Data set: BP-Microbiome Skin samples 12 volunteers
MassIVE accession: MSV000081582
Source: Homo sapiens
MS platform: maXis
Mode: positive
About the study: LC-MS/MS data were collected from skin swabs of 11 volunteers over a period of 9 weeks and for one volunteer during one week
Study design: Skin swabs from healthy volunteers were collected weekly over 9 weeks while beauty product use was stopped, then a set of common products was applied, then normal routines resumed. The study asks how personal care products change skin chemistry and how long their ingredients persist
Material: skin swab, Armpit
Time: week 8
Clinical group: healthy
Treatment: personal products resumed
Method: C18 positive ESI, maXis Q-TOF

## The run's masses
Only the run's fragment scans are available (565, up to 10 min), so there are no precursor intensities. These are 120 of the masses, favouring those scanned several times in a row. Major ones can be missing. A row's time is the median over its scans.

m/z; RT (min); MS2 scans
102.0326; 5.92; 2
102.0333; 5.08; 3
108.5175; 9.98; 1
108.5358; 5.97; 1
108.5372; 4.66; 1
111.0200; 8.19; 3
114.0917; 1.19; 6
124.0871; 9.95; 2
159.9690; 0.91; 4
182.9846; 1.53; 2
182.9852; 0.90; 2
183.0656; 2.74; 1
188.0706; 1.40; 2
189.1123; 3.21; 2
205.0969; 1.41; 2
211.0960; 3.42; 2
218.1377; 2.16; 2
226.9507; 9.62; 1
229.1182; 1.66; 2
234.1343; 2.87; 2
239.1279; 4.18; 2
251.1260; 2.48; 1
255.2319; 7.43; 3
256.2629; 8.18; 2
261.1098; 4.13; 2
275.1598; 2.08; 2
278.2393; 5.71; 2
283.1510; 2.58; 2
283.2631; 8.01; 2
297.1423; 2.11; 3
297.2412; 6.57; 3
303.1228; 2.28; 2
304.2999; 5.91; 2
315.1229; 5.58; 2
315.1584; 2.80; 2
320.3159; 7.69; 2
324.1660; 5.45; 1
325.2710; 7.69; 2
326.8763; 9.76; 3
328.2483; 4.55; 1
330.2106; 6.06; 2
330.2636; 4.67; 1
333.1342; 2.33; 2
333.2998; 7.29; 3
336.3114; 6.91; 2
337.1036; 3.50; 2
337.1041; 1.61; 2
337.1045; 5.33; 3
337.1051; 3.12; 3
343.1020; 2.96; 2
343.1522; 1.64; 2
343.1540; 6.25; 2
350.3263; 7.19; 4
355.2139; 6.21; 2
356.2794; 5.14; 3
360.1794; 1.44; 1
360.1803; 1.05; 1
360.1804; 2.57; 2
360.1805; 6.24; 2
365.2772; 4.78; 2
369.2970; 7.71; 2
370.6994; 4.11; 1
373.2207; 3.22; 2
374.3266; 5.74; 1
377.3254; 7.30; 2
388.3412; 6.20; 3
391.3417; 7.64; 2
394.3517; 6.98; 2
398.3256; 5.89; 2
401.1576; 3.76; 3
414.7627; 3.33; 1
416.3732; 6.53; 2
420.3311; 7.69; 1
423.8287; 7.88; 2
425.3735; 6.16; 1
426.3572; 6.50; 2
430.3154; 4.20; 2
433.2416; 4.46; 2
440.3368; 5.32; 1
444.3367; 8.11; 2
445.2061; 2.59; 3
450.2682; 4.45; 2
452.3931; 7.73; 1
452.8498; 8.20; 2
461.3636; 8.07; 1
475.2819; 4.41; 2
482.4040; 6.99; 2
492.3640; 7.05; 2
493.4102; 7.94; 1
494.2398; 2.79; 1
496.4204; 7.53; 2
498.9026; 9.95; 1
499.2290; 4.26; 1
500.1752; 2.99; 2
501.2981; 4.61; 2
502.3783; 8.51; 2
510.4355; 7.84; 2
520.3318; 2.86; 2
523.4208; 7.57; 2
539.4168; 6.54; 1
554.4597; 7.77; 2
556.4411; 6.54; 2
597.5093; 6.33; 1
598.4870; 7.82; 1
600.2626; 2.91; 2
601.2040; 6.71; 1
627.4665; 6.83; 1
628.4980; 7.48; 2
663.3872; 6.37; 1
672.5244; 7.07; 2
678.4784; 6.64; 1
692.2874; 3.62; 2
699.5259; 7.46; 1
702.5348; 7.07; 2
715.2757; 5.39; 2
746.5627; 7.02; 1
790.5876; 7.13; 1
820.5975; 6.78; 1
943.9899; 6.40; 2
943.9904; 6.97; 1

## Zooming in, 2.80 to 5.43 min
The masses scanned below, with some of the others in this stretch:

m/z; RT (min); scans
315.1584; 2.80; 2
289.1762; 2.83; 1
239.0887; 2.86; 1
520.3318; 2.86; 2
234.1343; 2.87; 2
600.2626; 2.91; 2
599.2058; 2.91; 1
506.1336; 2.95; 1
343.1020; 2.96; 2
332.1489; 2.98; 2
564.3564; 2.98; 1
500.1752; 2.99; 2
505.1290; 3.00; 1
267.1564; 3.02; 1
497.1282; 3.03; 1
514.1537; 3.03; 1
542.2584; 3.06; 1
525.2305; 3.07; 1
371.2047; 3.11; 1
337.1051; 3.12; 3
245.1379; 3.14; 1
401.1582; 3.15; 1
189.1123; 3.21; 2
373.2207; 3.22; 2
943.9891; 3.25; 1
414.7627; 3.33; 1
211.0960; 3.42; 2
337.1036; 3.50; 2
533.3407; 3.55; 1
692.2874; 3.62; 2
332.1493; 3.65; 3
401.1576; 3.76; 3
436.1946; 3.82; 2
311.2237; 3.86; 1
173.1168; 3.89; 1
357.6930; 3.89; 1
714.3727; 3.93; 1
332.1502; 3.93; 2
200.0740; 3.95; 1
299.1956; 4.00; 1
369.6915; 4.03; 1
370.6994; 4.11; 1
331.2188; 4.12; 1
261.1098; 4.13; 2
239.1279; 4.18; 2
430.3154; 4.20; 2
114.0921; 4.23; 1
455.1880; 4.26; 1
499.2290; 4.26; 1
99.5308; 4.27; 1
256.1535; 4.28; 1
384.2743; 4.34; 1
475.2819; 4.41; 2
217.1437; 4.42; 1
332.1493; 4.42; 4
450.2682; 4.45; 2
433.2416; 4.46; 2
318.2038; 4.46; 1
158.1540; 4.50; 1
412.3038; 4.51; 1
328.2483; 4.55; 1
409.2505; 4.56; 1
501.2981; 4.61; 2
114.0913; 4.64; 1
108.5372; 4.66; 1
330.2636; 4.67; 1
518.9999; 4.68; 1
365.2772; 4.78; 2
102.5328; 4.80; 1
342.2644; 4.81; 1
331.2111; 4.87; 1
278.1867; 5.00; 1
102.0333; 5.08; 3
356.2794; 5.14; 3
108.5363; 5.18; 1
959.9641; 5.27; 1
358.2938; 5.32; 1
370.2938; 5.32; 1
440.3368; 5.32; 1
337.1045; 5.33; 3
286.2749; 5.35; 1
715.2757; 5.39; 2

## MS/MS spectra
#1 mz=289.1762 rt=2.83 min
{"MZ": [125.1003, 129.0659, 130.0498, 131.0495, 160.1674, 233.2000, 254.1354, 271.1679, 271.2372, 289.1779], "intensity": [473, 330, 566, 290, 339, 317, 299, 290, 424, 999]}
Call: Ion formula probably C13H25N2O5+. This scan alone may not settle the call. Some main peaks are unassigned, so the spectrum may be mixed.

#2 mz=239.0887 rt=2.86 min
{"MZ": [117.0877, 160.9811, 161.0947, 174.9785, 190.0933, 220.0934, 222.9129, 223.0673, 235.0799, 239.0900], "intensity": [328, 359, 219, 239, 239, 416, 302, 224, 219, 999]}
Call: Ion formula probably C10H16NaO5+. This ion alone may not settle the call. Some main peaks are unassigned, so the spectrum may be mixed.

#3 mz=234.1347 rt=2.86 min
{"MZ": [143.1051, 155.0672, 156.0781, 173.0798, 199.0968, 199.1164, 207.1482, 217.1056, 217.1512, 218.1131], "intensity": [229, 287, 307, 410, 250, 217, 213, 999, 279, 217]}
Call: Ion formula probably C10H20NO5+.
Structure candidates for C10H16O5 [M+NH4]+, most likely first:
  Lactone G (AA-DEG), O=C1CCCCC(=O)OCCOCCO1 0.12
  something else 0.88
Fragment ions:
  217.1056 C10H17O5+ (loss of NH3)
  199.0968 C10H15O4+ (loss of H2O + NH3)
  173.0798 C8H13O4+ (loss of C2H7NO)
  143.1051 C8H15O2+ (loss of C2H5NO3)

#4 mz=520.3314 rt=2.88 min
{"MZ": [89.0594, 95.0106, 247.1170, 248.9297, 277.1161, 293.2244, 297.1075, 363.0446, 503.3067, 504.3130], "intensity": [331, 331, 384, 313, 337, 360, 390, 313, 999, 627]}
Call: Ion formula probably C22H50NO12+. This scan alone may not settle the call.

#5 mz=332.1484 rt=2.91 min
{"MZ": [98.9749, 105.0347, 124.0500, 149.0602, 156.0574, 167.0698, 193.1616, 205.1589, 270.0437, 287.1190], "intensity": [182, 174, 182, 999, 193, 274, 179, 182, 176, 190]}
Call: Ion formula probably C18H22NO5+. This scan alone may not settle the call.

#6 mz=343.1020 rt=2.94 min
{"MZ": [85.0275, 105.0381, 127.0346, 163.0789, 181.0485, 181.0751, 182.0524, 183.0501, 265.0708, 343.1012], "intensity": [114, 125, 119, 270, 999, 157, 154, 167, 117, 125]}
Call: Ion formula probably C15H19O9+.
Fragment ions:
  343.1012 C15H19O9+ (precursor)
  265.0708 C13H13O6+ (loss of C2H6O3)
  183.0501 C5H11O7+
  181.0485 C9H9O4+
  85.0275 C4H5O2+

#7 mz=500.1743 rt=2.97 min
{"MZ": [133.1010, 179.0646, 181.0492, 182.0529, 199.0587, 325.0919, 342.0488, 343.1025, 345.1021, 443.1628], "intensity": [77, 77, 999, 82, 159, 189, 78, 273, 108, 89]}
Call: Ion formula probably C22H30NO12+.
Structure candidates for C22H26O12 [M+NH4]+, most likely first:
  4-Hydroxy-2-methoxyphenol 1-O-(6-O-syringoyl)glucoside, COc1cc(O)ccc1OC1OC(COC(=O)c2cc(OC)c(O)c(OC)c2)C(O)C(O)C1O 0.37
  COc1cc(OC2OC(COC(=O)c3cc(OC)c(O)c(OC)c3)C(O)C(O)C2O)ccc1O 0.06
  COc1ccc(OC2OC(COC(=O)c3cc(OC)c(O)c(OC)c3)C(O)C(O)C2O)c(O)c1 0.05
  something else 0.52
Fragment ions:
  345.1021 C11H21O12+
  343.1025 C15H19O9+
  325.0919 C15H17O8+
  199.0587 C9H11O5+
  181.0492 C9H9O4+
  133.1010 C10H13+

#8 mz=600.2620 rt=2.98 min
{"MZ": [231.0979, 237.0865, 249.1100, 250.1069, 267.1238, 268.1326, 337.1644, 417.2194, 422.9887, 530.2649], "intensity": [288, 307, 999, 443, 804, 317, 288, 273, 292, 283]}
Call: Composition C28H42NO13+; not identified further. This scan alone may not settle the call.
Fragment ions:
  337.1644 C18H25O6+
  268.1326 C17H18NO2+
  267.1238 C14H19O5+
  250.1069 C13H16NO4+
  249.1100 C14H17O4+

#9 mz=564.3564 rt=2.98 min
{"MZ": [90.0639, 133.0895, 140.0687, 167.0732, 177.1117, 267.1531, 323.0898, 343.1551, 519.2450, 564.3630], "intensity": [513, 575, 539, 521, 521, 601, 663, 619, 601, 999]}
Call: Ion formula probably C24H54NO13+. This scan alone may not settle the call. Some main peaks are unassigned, so the spectrum may be mixed.

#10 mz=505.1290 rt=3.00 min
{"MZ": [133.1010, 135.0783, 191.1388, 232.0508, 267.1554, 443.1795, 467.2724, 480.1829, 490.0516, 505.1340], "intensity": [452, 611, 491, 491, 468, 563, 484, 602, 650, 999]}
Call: Ion formula probably C22H26NaO12+. This ion alone may not settle the call. Some main peaks are unassigned, so the spectrum may be mixed.

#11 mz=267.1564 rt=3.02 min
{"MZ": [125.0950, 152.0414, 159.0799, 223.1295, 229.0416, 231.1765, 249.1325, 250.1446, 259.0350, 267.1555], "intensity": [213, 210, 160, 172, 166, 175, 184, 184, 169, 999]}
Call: Formula: undetermined. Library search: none.

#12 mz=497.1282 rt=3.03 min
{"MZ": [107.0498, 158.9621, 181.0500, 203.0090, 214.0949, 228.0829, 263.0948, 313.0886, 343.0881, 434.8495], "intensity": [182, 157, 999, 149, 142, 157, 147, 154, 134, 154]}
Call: Ion formula probably C22H25O13+. This scan alone may not settle the call.

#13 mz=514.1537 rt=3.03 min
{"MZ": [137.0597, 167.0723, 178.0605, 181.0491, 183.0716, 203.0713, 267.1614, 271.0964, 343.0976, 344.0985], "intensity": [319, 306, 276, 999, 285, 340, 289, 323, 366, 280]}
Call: Composition C22H28NO13+; not identified further. This scan alone may not settle the call.
Fragment ions:
  344.0985 C14H18NO9+
  271.0964 C16H15O4+
  203.0713 C12H11O3+
  181.0491 C9H9O4+
  137.0597 C8H9O2+

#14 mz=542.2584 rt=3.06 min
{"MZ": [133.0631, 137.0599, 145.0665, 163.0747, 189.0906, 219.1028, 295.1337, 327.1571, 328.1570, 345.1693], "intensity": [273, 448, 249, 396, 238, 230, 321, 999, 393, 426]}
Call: Ion formula probably C26H40NO11+.
Fragment ions:
  345.1693 C20H25O5+
  328.1570 C12H26NO9+
  295.1337 C19H19O3+
  219.1028 C13H15O3+
  189.0906 C12H13O2+
  163.0747 C10H11O2+
  137.0599 C8H9O2+

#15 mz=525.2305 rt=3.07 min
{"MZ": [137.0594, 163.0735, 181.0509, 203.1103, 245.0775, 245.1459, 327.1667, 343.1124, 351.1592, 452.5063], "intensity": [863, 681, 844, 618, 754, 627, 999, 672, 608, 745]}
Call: Ion formula probably C26H37O11+. This scan alone may not settle the call. Some main peaks are unassigned, so the spectrum may be mixed.

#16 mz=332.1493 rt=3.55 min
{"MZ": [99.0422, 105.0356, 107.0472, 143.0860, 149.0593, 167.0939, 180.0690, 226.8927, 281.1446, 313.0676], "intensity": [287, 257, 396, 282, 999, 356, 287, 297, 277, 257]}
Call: Ion formula probably C18H22NO5+. Some main peaks are unassigned, so the spectrum may be mixed.

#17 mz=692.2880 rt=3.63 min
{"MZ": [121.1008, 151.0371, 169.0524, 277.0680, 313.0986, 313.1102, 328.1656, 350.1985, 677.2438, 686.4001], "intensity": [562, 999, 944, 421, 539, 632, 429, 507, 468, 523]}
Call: Ion formula probably C34H46NO14+. This scan alone may not settle the call.
Fragment ions:
  350.1985 C19H28NO5+
  313.0986 C25H13+
  277.0680 C14H13O6+
  121.1008 C9H13+

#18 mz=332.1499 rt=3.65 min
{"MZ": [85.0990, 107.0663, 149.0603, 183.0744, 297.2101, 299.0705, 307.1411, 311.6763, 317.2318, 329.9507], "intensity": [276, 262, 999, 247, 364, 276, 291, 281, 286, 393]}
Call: Ion formula probably C18H22NO5+. Some main peaks are unassigned, so the spectrum may be mixed.

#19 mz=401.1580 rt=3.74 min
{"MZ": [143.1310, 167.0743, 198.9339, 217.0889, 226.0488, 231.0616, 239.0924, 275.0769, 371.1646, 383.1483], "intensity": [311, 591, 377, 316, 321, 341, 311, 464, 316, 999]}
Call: Ion formula probably C22H25O7+. This scan alone may not settle the call. Some main peaks are unassigned, so the spectrum may be mixed.

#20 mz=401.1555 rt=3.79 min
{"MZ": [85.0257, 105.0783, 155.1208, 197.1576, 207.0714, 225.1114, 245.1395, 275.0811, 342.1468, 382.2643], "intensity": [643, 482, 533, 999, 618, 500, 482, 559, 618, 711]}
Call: Ion formula probably C22H25O7+. This scan alone may not settle the call. Some main peaks are unassigned, so the spectrum may be mixed.

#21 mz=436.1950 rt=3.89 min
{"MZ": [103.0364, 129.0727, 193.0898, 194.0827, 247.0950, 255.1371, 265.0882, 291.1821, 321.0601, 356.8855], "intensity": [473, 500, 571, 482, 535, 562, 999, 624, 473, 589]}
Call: Ion formula probably C22H30NO8+. This scan alone may not settle the call.

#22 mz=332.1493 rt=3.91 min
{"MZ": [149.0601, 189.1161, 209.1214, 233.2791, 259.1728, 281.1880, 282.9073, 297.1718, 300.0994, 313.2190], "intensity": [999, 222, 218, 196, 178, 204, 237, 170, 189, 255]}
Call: Ion formula probably C18H22NO5+. Some main peaks are unassigned, so the spectrum may be mixed.

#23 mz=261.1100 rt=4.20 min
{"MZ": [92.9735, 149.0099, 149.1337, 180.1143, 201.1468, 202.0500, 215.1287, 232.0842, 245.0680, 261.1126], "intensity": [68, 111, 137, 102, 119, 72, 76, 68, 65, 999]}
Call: Small ions: 149.1337 C11H17+. Formula: undetermined. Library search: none.

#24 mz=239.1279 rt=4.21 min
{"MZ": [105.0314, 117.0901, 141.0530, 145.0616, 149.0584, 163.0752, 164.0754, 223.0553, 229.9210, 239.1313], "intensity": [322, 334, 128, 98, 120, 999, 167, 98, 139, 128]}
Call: C13H19O4+; most likely C13H18O4 as [M+H]+. No structure assigned. This scan alone may not settle the call.
Structure candidates for C13H18O4 [M+H]+, most likely first:
  1-(2-hydroxypropoxy)propan-2-yl benzoate, CC(O)COCC(C)OC(=O)c1ccccc1 0.29
  1-(1-hydroxypropan-2-yloxy)propan-2-yl benzoate, CC(CO)OCC(C)OC(=O)c1ccccc1 0.06
  something else 0.65
Fragment ions:
  163.0752 C10H11O2+ (loss of C3H8O2)
  149.0584 C9H9O2+ (loss of C4H10O2)
  141.0530 C7H9O3+ (loss of C6H10O)
  117.0901 C6H13O2+

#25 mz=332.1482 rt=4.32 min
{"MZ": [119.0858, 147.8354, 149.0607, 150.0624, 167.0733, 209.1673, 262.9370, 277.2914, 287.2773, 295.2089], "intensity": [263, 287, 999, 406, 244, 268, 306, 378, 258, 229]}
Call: Ion formula probably C18H22NO5+. This scan alone may not settle the call. Some main peaks are unassigned, so the spectrum may be mixed.

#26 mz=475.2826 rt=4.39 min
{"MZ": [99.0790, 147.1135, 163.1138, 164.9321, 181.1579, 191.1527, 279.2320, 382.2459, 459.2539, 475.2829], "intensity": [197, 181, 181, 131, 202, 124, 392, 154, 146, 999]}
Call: C23H43N2O6S+; most likely C23H42N2O6S as [M+H]+. No structure assigned. This scan alone may not settle the call.
Fragment ions:
  475.2829 C23H43N2O6S+ (precursor)
  459.2539 C22H39N2O6S+ (loss of CH4)
  279.2320 C18H31O2+
  191.1527 C12H19N2+
  181.1579 C12H21O+
  163.1138 C8H19OS+
  147.1135 C6H15N2O2+
  99.0790 C6H11O+

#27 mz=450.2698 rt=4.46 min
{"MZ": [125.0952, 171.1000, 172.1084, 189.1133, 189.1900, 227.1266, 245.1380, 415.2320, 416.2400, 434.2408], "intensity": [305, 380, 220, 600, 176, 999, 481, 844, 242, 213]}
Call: Ion formula probably C21H40NO9+.
Fragment ions:
  434.2408 C20H36NO9+ (loss of CH4)
  415.2320 C21H35O8+ (loss of H2O + NH3)
  245.1380 C12H21O5+
  227.1266 C12H19O4+
  189.1133 C9H17O4+
  171.1000 C9H15O3+
  125.0952 C8H13O+

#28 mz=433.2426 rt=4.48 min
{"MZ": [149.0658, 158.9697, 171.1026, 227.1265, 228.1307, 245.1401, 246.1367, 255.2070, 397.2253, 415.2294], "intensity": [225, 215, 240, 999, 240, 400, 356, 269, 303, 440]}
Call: Ion formula probably C21H37O9+. This scan alone may not settle the call.

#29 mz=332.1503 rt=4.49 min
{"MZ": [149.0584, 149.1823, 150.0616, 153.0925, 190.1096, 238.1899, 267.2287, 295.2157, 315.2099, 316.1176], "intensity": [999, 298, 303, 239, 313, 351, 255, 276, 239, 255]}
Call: Ion formula probably C18H22NO5+. This scan alone may not settle the call. Some main peaks are unassigned, so the spectrum may be mixed.

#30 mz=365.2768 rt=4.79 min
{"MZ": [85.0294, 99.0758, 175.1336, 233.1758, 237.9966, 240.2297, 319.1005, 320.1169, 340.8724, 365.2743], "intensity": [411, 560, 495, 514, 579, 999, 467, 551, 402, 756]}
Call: Ion formula probably C19H38N2NaO3+. This scan alone may not settle the call.

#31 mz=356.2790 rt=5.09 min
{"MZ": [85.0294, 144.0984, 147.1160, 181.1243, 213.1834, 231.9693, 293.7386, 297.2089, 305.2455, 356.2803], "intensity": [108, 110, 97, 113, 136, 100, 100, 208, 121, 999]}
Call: Ion formula probably C20H38NO4+.

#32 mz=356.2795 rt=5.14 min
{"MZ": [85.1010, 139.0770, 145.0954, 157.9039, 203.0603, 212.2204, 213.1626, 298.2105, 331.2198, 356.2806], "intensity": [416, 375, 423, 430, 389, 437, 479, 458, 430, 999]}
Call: Composition C20H38NO4+; not identified further. This scan alone may not settle the call. Some main peaks are unassigned, so the spectrum may be mixed.

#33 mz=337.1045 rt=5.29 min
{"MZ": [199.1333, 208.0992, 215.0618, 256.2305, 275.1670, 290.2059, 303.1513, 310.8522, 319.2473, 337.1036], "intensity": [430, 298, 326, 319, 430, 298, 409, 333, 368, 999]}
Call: Ion formula probably C18H18NaO5+. This ion alone may not settle the call. Some main peaks are unassigned, so the spectrum may be mixed.

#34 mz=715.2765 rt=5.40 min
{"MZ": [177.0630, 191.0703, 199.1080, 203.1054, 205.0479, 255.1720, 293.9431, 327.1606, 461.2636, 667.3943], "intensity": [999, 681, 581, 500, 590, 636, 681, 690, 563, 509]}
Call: Composition C40H43O12+; not identified further. This scan alone may not settle the call. Some main peaks are unassigned, so the spectrum may be mixed.

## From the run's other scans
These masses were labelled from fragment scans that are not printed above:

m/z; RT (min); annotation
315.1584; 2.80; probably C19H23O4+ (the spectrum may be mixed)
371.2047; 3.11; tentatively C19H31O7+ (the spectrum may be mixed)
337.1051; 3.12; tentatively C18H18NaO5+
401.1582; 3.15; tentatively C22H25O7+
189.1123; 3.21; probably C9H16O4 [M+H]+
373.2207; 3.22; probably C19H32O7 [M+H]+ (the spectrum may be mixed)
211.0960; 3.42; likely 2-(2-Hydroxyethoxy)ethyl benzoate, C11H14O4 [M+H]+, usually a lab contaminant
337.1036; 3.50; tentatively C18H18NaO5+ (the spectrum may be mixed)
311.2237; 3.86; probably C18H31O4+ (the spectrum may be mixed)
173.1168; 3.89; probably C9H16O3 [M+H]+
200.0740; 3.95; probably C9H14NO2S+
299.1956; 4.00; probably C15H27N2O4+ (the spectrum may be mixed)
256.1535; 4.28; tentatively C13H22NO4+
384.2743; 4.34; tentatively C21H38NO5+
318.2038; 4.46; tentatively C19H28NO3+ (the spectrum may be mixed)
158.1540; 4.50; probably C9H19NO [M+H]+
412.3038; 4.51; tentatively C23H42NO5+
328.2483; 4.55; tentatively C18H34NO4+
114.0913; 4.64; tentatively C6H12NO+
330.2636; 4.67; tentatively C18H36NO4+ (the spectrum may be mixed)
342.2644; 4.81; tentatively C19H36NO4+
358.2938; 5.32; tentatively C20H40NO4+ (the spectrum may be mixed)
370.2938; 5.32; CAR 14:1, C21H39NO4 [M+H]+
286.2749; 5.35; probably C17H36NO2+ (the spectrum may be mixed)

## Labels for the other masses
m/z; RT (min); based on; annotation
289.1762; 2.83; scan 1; tentatively C13H25N2O5+ (the spectrum may be mixed)
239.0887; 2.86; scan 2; tentatively C10H16NaO5+ (the spectrum may be mixed)
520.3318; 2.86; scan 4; tentatively C22H50NO12+
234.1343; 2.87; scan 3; tentatively C10H20NO5+
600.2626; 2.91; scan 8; probably C28H42NO13+
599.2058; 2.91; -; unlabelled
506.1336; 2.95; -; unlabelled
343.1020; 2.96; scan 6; tentatively C15H19O9+
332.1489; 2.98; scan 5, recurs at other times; tentatively C18H22NO5+ (perhaps background, or a peak's tail)
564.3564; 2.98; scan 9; tentatively C24H54NO13+ (the spectrum may be mixed)
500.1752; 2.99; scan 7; tentatively C22H30NO12+
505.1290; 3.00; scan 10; tentatively C22H26NaO12+ (the spectrum may be mixed)
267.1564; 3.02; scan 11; unlabelled
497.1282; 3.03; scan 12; tentatively C22H25O13+
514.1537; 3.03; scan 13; probably C22H28NO13+
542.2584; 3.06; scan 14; tentatively C26H40NO11+
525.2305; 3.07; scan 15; tentatively C26H37O11+ (the spectrum may be mixed)
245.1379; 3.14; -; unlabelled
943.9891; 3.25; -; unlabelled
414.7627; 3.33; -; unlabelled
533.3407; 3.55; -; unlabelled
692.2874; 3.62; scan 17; tentatively C34H46NO14+
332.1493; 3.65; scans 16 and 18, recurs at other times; tentatively C18H22NO5+ (the spectrum may be mixed) (perhaps background, or a peak's tail)
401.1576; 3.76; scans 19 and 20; tentatively C22H25O7+ (the spectrum may be mixed)
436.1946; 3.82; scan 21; tentatively C22H30NO8+
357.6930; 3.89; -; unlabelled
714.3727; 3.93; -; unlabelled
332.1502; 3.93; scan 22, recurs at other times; tentatively C18H22NO5+ (the spectrum may be mixed) (perhaps background, or a peak's tail)
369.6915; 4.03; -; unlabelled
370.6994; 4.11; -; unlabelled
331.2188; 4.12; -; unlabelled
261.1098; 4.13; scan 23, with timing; probably [M+Na]+ of the molecule that gives 239.1279 (C13H18O4)
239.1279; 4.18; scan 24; probably C13H18O4 [M+H]+
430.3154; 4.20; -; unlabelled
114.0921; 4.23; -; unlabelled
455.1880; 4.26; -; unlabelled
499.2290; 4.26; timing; probably [2M+Na]+ of the molecule that gives 239.1279 (C13H18O4)
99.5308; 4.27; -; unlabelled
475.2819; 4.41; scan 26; probably C23H42N2O6S [M+H]+
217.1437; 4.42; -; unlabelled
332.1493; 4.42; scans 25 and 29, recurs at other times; tentatively C18H22NO5+ (the spectrum may be mixed) (perhaps background, or a peak's tail)
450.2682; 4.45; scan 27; tentatively C21H40NO9+
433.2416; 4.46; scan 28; tentatively C21H37O9+
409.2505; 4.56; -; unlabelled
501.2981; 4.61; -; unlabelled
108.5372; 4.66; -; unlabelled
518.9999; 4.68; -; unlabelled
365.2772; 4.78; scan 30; tentatively C19H38N2NaO3+
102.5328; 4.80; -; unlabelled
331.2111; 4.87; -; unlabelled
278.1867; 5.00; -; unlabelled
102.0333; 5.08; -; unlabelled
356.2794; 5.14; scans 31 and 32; tentatively C20H38NO4+
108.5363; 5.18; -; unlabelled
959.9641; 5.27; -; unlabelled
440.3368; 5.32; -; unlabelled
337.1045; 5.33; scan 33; tentatively C18H18NaO5+ (the spectrum may be mixed)
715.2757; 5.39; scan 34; probably C40H43O12+ (the spectrum may be mixed)

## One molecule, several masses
- At 4.18 min, 3 masses probably come from one molecule, C13H18O4: 239.1279 [M+H]+, 261.1098 [M+Na]+ and 499.2290 [2M+Na]+.